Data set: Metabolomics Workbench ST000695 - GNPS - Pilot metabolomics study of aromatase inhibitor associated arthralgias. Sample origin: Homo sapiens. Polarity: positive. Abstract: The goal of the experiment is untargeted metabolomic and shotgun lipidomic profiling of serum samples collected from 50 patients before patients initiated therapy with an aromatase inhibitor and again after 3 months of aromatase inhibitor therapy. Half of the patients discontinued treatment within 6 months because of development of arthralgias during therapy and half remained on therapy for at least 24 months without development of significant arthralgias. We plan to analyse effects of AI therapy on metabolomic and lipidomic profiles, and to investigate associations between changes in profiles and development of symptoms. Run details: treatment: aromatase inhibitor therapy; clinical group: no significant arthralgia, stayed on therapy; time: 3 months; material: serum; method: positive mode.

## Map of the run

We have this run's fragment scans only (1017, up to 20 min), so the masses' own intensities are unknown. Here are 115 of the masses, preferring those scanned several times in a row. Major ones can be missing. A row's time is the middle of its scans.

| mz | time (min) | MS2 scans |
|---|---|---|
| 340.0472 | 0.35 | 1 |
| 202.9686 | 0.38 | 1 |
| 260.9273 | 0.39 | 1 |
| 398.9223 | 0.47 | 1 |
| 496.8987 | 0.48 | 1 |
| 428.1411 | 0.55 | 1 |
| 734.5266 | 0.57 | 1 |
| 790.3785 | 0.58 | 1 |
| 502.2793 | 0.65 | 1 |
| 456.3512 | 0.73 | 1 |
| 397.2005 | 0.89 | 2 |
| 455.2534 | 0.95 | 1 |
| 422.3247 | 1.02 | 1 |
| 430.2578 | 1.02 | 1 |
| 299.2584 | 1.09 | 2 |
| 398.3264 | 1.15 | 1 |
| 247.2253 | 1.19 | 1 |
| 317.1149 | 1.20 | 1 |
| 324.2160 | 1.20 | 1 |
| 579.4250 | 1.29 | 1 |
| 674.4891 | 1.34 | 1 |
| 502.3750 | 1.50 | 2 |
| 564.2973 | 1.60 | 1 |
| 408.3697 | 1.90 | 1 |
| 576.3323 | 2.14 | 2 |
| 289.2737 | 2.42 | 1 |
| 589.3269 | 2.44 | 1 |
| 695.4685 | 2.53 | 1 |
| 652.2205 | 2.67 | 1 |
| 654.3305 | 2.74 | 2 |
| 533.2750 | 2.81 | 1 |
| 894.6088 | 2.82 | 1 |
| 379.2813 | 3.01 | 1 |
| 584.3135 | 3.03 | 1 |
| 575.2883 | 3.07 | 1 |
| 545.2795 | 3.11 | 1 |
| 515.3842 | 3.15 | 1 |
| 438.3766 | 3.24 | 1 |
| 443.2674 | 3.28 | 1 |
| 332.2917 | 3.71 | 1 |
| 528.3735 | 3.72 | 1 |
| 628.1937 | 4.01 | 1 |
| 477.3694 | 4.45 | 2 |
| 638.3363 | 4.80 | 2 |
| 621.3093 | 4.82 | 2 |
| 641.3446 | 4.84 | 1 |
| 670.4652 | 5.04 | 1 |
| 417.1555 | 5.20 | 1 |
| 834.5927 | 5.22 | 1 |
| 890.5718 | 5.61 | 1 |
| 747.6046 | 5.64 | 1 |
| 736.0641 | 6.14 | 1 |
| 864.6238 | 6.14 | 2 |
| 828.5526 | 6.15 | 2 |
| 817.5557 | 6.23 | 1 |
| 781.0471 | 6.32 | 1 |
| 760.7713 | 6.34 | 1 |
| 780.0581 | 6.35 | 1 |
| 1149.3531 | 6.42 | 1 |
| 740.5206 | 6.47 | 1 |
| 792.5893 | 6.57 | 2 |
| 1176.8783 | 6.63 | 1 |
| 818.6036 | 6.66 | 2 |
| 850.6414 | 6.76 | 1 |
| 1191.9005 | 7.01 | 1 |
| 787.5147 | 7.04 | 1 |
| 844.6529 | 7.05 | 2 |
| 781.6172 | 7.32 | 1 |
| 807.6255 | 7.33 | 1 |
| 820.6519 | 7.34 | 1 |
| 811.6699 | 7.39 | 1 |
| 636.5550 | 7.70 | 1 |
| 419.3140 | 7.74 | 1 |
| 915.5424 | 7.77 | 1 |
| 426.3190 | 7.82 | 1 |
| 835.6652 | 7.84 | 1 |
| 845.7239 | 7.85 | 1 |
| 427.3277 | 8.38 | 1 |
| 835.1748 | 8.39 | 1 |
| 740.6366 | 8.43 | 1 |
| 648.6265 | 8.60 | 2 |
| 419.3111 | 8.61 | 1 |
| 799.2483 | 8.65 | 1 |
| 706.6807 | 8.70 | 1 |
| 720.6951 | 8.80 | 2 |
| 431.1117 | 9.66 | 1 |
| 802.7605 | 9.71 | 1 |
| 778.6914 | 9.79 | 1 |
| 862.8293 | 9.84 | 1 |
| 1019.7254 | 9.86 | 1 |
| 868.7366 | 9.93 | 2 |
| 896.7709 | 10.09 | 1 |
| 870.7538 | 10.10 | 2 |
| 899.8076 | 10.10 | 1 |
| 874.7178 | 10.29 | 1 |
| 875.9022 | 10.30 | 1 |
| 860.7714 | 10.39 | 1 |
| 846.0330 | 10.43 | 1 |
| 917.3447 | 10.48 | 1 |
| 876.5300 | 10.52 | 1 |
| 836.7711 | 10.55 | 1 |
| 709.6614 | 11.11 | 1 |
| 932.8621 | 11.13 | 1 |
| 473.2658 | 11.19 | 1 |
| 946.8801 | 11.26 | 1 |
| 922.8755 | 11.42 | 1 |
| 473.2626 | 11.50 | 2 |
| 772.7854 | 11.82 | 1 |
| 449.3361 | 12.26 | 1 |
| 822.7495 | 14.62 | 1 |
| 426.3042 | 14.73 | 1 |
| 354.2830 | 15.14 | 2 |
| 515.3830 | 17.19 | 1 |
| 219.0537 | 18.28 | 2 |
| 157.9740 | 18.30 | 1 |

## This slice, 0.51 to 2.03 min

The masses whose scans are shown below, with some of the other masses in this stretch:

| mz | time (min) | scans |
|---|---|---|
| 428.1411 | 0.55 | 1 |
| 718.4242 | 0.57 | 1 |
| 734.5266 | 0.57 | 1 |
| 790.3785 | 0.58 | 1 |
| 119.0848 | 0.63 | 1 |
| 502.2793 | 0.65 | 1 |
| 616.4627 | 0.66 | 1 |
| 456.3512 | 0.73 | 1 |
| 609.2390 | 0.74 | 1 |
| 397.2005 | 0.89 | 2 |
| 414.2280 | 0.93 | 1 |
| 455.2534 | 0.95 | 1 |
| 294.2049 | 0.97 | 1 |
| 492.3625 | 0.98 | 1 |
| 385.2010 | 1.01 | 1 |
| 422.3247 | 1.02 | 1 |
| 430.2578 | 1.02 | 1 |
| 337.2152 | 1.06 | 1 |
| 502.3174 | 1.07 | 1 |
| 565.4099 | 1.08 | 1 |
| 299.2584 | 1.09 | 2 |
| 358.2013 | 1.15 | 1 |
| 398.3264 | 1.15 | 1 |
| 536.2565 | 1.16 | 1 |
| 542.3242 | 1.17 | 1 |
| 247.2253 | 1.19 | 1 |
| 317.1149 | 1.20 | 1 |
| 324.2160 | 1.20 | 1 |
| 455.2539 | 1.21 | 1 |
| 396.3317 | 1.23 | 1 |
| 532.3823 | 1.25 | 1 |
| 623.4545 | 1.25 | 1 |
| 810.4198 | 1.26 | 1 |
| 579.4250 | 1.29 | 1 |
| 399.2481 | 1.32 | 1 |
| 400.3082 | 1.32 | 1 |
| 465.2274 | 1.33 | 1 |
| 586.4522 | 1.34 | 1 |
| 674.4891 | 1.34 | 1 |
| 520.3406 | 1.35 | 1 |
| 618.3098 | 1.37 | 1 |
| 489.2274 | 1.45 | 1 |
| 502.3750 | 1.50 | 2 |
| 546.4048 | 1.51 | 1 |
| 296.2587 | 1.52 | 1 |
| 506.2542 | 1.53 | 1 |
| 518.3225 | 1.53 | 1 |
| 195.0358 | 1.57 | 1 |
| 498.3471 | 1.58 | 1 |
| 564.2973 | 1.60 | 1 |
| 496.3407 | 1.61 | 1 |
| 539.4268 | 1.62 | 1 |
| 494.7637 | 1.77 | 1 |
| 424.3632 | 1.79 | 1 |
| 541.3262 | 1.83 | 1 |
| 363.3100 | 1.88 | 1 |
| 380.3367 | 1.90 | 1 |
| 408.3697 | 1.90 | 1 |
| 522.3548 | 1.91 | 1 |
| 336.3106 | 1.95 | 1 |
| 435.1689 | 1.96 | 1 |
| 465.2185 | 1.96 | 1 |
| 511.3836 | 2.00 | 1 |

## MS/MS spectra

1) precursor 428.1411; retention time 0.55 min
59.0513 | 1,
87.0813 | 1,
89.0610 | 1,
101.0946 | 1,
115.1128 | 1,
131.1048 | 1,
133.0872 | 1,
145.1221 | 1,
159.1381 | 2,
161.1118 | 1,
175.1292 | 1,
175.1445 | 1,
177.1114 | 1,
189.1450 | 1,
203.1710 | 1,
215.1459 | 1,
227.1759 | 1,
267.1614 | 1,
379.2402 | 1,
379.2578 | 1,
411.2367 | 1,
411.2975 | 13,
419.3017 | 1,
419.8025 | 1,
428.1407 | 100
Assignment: Small ions: 133.0872 C6H13O3+, 89.0610 C4H9O2+. Formula: undetermined. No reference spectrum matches.

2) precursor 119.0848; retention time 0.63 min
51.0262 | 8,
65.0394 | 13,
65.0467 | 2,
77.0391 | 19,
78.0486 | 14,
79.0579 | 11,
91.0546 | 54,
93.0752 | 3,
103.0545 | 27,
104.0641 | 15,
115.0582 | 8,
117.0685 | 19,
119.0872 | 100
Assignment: The ion is C9H11+. Class: Benzene and substituted derivatives.
Peak formulas, by exact mass: 119.0872 = C9H11+ precursor | 103.0545 = C8H7+ | 91.0546 = C7H7+ | 77.0391 = C6H5+ | 65.0394 = C5H5+

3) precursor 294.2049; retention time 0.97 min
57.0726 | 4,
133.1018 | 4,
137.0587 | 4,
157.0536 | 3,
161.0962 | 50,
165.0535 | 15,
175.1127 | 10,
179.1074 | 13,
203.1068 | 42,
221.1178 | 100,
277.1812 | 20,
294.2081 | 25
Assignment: The ion is C17H28NO3+.
Peak formulas, by exact mass: 294.2081 = C17H28NO3+ precursor | 277.1812 = C17H25O3+ | 221.1178 = C13H17O3+ | 179.1074 = C11H15O2+ | 175.1127 = C12H15O+ | 161.0962 = C11H13O+

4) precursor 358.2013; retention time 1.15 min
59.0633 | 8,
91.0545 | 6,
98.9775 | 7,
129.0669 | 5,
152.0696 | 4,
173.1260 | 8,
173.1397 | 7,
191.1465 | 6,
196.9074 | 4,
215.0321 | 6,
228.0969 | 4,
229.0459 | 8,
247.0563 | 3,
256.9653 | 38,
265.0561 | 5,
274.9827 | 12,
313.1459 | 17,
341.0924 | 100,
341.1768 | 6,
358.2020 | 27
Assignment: Precursor loses C2H7N to 313.1459. Small ions: 173.1397 C7H17N4O+, 91.0545 C7H7+. Formula: undetermined. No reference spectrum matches.

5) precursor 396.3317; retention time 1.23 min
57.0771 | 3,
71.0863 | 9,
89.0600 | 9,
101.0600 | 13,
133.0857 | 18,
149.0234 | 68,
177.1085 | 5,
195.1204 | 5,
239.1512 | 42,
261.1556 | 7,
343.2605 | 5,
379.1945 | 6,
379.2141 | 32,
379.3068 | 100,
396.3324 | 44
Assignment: C20H46NO6+; most likely C20H42O6 as [M+NH4]+. No structure assigned.
Peak formulas, by exact mass: 396.3324 = C20H46NO6+ precursor | 379.3068 = C20H43O6+ | 239.1512 = C10H23O6+ | 133.0857 = C6H13O3+ | 101.0600 = C5H9O2+ | 89.0600 = C4H9O2+ | 71.0863 = C5H11+
Ranked candidates for C20H42O6 [M+NH4]+: 38% 2-[2-[2-[2-(2-decoxyethoxy)ethoxy]ethoxy]ethoxy]ethanol, CCCCCCCCCCOCCOCCOCCOCCOCCO | 10% CCCCCCC(C)CCOCCOCCOCCOCCOCCO | 52% other

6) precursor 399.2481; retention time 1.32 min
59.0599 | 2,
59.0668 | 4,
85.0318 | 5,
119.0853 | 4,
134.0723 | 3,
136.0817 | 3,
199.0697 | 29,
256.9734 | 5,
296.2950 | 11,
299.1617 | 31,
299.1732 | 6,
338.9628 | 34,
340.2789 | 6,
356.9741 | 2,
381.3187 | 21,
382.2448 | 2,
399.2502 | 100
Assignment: Tentative composition C18H40O7P+. This scan alone may not settle the call.

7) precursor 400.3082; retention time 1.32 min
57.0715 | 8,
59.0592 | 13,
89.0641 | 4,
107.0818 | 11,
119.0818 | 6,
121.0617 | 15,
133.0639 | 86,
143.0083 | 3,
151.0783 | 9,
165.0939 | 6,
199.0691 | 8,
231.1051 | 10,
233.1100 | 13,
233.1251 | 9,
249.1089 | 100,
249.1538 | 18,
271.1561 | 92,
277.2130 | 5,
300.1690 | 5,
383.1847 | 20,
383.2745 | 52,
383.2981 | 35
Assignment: Small ions: 119.0818 C4H11N2O2+, 107.0818 C3H11N2O2+. Formula: undetermined. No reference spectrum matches.

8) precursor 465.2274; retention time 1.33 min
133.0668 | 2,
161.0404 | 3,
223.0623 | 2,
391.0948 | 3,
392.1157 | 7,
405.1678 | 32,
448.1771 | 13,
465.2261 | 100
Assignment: Tentative composition C26H34NaO6+. This scan alone may not settle the call.
Peak formulas, by exact mass: 465.2261 = C26H34NaO6+ precursor | 405.1678 = C23H26NaO5+ | 223.0623 = C11H11O5+

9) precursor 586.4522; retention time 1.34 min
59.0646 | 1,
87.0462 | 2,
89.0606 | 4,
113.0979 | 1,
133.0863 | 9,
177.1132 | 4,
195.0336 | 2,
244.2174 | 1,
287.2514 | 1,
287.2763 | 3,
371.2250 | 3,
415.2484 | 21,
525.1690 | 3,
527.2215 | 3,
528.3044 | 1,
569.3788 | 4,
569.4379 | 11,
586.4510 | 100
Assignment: The ion is C29H64NO10+. This scan alone may not settle the call.

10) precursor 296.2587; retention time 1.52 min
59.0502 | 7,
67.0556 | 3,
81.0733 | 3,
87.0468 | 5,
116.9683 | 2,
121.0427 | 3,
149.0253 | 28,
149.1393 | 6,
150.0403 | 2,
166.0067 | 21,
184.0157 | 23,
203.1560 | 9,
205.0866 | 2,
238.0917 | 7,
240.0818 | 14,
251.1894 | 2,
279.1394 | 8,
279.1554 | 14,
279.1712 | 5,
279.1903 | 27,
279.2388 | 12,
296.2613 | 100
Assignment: Tentative composition C18H34NO2+. This scan alone may not settle the call.

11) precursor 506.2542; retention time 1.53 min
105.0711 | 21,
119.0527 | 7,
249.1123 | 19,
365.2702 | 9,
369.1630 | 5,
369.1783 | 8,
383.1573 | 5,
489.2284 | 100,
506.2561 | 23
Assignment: Tentative composition C30H36NO6+.
Peak formulas, by exact mass: 506.2561 = C30H36NO6+ precursor | 489.2284 = C30H33O6+ | 249.1123 = C14H17O4+ | 105.0711 = C8H9+

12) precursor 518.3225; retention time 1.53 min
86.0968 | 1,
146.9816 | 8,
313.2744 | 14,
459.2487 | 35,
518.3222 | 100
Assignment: Tentatively the lipid LPC 16:0 (C24H50NO7P, [M+Na]+).
Peak formulas, by exact mass: 518.3222 = C24H50NNaO7P+ precursor | 459.2487 = C21H41NaO7P+ | 313.2744 = C19H37O3+ | 146.9816 = C2H5NaO4P+ | 86.0968 = C5H12N+

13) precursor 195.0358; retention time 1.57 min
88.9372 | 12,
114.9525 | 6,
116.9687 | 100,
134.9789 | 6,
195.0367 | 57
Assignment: Reads as inorganic or metal-containing ion.

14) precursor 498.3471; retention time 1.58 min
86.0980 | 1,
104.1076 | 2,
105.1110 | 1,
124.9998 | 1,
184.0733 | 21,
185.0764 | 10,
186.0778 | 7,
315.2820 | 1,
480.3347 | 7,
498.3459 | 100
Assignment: Tentative composition C24H51NO7P+. The selected precursor is its M+2 isotope peak.

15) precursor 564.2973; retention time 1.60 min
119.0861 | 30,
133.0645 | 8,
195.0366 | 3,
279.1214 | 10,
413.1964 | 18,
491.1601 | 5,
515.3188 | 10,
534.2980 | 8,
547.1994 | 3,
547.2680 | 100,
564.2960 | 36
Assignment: Tentative composition C33H42NO7+.
Peak formulas, by exact mass: 564.2960 = C33H42NO7+ precursor | 547.2680 = C33H39O7+ | 413.1964 = C24H29O6+ | 133.0645 = C9H9O+ | 119.0861 = C9H11+

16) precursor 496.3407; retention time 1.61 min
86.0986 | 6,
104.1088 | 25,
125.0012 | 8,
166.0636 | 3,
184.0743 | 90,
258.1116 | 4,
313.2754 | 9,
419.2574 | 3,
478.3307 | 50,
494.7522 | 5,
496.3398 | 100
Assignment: Comes out with scan 12, and the two masses fit one molecule, C24H50NO7P, as [M+Na]+ there and [M+H]+ here. LPC 16:0, C24H50NO7P, [M+H]+; lysophosphatidylcholine by its class-specific fragments.
Peak formulas, by exact mass: 496.3398 = C24H51NO7P+ precursor | 478.3307 = C24H49NO6P+ | 313.2754 = C19H37O3+ | 184.0743 = C5H15NO4P+ | 125.0012 = C2H6O4P+

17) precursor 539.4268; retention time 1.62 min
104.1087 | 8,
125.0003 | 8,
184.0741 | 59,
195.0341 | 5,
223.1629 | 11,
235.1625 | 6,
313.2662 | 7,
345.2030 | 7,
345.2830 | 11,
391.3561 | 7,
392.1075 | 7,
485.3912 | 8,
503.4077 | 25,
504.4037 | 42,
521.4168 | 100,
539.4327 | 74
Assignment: Precursor loses H2O to 521.4168, 2 H2O to 503.4077. Formula: undetermined. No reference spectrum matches.

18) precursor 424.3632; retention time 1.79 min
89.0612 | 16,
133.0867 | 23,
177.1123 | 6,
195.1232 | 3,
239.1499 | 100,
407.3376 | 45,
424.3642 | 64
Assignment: Likely Laureth-5, CCCCCCCCCCCCOCCOCCOCCOCCOCCO or a close isomer (C22H46O6, [M+NH4]+).
Peak formulas, by exact mass: 424.3642 = C22H50NO6+ precursor | 407.3376 = C22H47O6+ | 239.1499 = C10H23O6+

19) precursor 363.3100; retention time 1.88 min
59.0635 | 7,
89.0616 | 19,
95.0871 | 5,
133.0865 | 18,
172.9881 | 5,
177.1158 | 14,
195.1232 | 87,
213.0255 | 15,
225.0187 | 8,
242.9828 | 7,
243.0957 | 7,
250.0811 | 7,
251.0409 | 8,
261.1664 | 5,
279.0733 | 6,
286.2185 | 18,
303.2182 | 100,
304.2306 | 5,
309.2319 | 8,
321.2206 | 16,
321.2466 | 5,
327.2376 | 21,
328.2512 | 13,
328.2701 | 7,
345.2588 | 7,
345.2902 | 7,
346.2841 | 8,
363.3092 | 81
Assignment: Tentative composition C20H43O5+.

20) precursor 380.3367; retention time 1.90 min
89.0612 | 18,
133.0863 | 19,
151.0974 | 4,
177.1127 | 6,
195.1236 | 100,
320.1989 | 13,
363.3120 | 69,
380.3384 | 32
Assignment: Likely 3,6,9,12-Tetraoxatetracosan-1-ol, CCCCCCCCCCCCOCCOCCOCCOCCO or a close isomer (C20H42O5, [M+NH4]+).
Peak formulas, by exact mass: 380.3384 = C20H46NO5+ precursor | 363.3120 = C20H43O5+ | 195.1236 = C8H19O5+

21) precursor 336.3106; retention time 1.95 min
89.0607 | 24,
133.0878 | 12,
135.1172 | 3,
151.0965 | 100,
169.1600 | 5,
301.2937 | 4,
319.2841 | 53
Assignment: Likely Triethylene Glycol Monododecyl Ether, CCCCCCCCCCCCOCCOCCOCCO or a close isomer (C18H38O4, [M+NH4]+). Class: Organooxygen compounds.
Peak formulas, by exact mass: 319.2841 = C18H39O4+ | 169.1600 = C11H21O+ | 151.0965 = C6H15O4+

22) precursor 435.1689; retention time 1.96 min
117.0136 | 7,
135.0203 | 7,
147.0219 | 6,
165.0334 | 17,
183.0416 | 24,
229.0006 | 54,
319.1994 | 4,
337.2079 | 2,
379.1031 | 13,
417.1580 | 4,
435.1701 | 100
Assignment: Tentative composition C19H33O7P2+. This scan alone may not settle the call.

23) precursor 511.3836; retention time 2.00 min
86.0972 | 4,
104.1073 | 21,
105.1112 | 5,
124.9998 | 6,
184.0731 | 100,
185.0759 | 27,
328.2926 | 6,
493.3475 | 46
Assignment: C25H56N2O6P+; most likely C25H52NO6P as [M+NH4]+. No structure assigned. Class: Glycerophospholipids.
Peak formulas, by exact mass: 184.0731 = C5H15NO4P+ | 124.9998 = C2H6O4P+ | 104.1073 = C5H14NO+ | 86.0972 = C5H12N+

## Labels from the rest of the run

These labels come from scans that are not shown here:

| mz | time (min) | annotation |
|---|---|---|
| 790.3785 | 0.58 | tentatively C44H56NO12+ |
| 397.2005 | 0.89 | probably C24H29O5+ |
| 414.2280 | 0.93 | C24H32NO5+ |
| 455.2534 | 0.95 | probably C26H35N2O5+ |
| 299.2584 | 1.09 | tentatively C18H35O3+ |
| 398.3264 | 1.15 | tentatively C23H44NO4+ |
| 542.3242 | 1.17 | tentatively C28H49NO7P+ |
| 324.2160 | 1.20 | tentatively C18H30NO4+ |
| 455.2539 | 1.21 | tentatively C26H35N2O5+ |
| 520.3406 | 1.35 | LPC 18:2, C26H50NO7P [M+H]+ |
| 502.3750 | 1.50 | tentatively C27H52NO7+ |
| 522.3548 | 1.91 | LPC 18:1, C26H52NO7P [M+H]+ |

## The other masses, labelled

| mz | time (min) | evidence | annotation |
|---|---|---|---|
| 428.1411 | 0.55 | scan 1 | unassigned |
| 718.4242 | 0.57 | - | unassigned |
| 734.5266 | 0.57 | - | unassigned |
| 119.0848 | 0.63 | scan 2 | C9H11+ |
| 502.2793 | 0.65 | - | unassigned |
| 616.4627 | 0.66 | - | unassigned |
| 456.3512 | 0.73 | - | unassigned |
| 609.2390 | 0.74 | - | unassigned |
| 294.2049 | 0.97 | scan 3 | C17H28NO3+ |
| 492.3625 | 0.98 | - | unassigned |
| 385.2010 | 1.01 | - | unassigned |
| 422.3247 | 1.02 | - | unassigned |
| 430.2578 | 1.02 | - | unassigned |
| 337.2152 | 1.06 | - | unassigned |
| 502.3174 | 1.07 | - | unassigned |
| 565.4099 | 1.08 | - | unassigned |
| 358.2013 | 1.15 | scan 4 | unassigned |
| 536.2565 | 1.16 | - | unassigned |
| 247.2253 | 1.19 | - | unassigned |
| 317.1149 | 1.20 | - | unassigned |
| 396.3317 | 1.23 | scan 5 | probably C20H42O6 [M+NH4]+ |
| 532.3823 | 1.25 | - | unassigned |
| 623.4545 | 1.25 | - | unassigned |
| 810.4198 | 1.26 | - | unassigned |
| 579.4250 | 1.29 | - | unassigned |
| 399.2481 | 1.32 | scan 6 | tentatively C18H40O7P+ |
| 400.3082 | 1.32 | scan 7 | unassigned |
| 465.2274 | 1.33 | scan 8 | tentatively C26H34NaO6+ |
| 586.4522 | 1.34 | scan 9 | probably C29H64NO10+ |
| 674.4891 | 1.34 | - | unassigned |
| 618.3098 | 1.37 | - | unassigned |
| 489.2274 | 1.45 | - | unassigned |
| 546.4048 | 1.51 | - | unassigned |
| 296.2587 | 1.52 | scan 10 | tentatively C18H34NO2+ |
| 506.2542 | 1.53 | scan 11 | tentatively C30H36NO6+ |
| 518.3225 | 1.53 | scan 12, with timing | probably [M+Na]+ of the molecule that gives 496.3407 (LPC 16:0) |
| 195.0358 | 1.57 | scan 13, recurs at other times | probably an inorganic or metal-containing ion (perhaps background, or a peak's tail) |
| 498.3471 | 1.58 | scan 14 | perhaps an isotope peak of C24H51NO7P+ |
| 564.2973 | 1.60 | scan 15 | tentatively C33H42NO7+ |
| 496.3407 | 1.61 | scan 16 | LPC 16:0, C24H50NO7P [M+H]+ |
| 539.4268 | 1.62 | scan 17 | unassigned |
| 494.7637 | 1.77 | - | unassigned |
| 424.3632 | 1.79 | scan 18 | likely Laureth-5 or an isomer, C22H46O6 [M+NH4]+, usually a lab contaminant |
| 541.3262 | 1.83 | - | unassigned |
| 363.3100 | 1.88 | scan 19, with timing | probably [M+H]+ of the molecule that gives 380.3367 (likely 3,6,9,12-Tetraoxatetracosan-1-ol or an isomer), usually a lab contaminant |
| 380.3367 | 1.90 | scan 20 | likely 3,6,9,12-Tetraoxatetracosan-1-ol or an isomer, C20H42O5 [M+NH4]+, usually a lab contaminant |
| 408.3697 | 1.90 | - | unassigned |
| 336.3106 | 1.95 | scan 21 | likely Triethylene Glycol Monododecyl Ether or an isomer, C18H38O4 [M+NH4]+, usually a lab contaminant |
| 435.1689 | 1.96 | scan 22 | tentatively C19H33O7P2+ |
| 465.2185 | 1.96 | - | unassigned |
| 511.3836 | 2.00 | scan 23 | probably C25H52NO6P [M+NH4]+ |

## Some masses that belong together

- At 1.61 min, 2 masses probably come from one molecule, LPC 16:0 (C24H50NO7P): 496.3407 [M+H]+ and 518.3225 [M+Na]+.
- At 1.90 min, 2 masses probably come from one molecule, likely 3,6,9,12-Tetraoxatetracosan-1-ol or an isomer (C20H42O5), usually a lab contaminant: 380.3367 [M+NH4]+ and 363.3100 [M+H]+.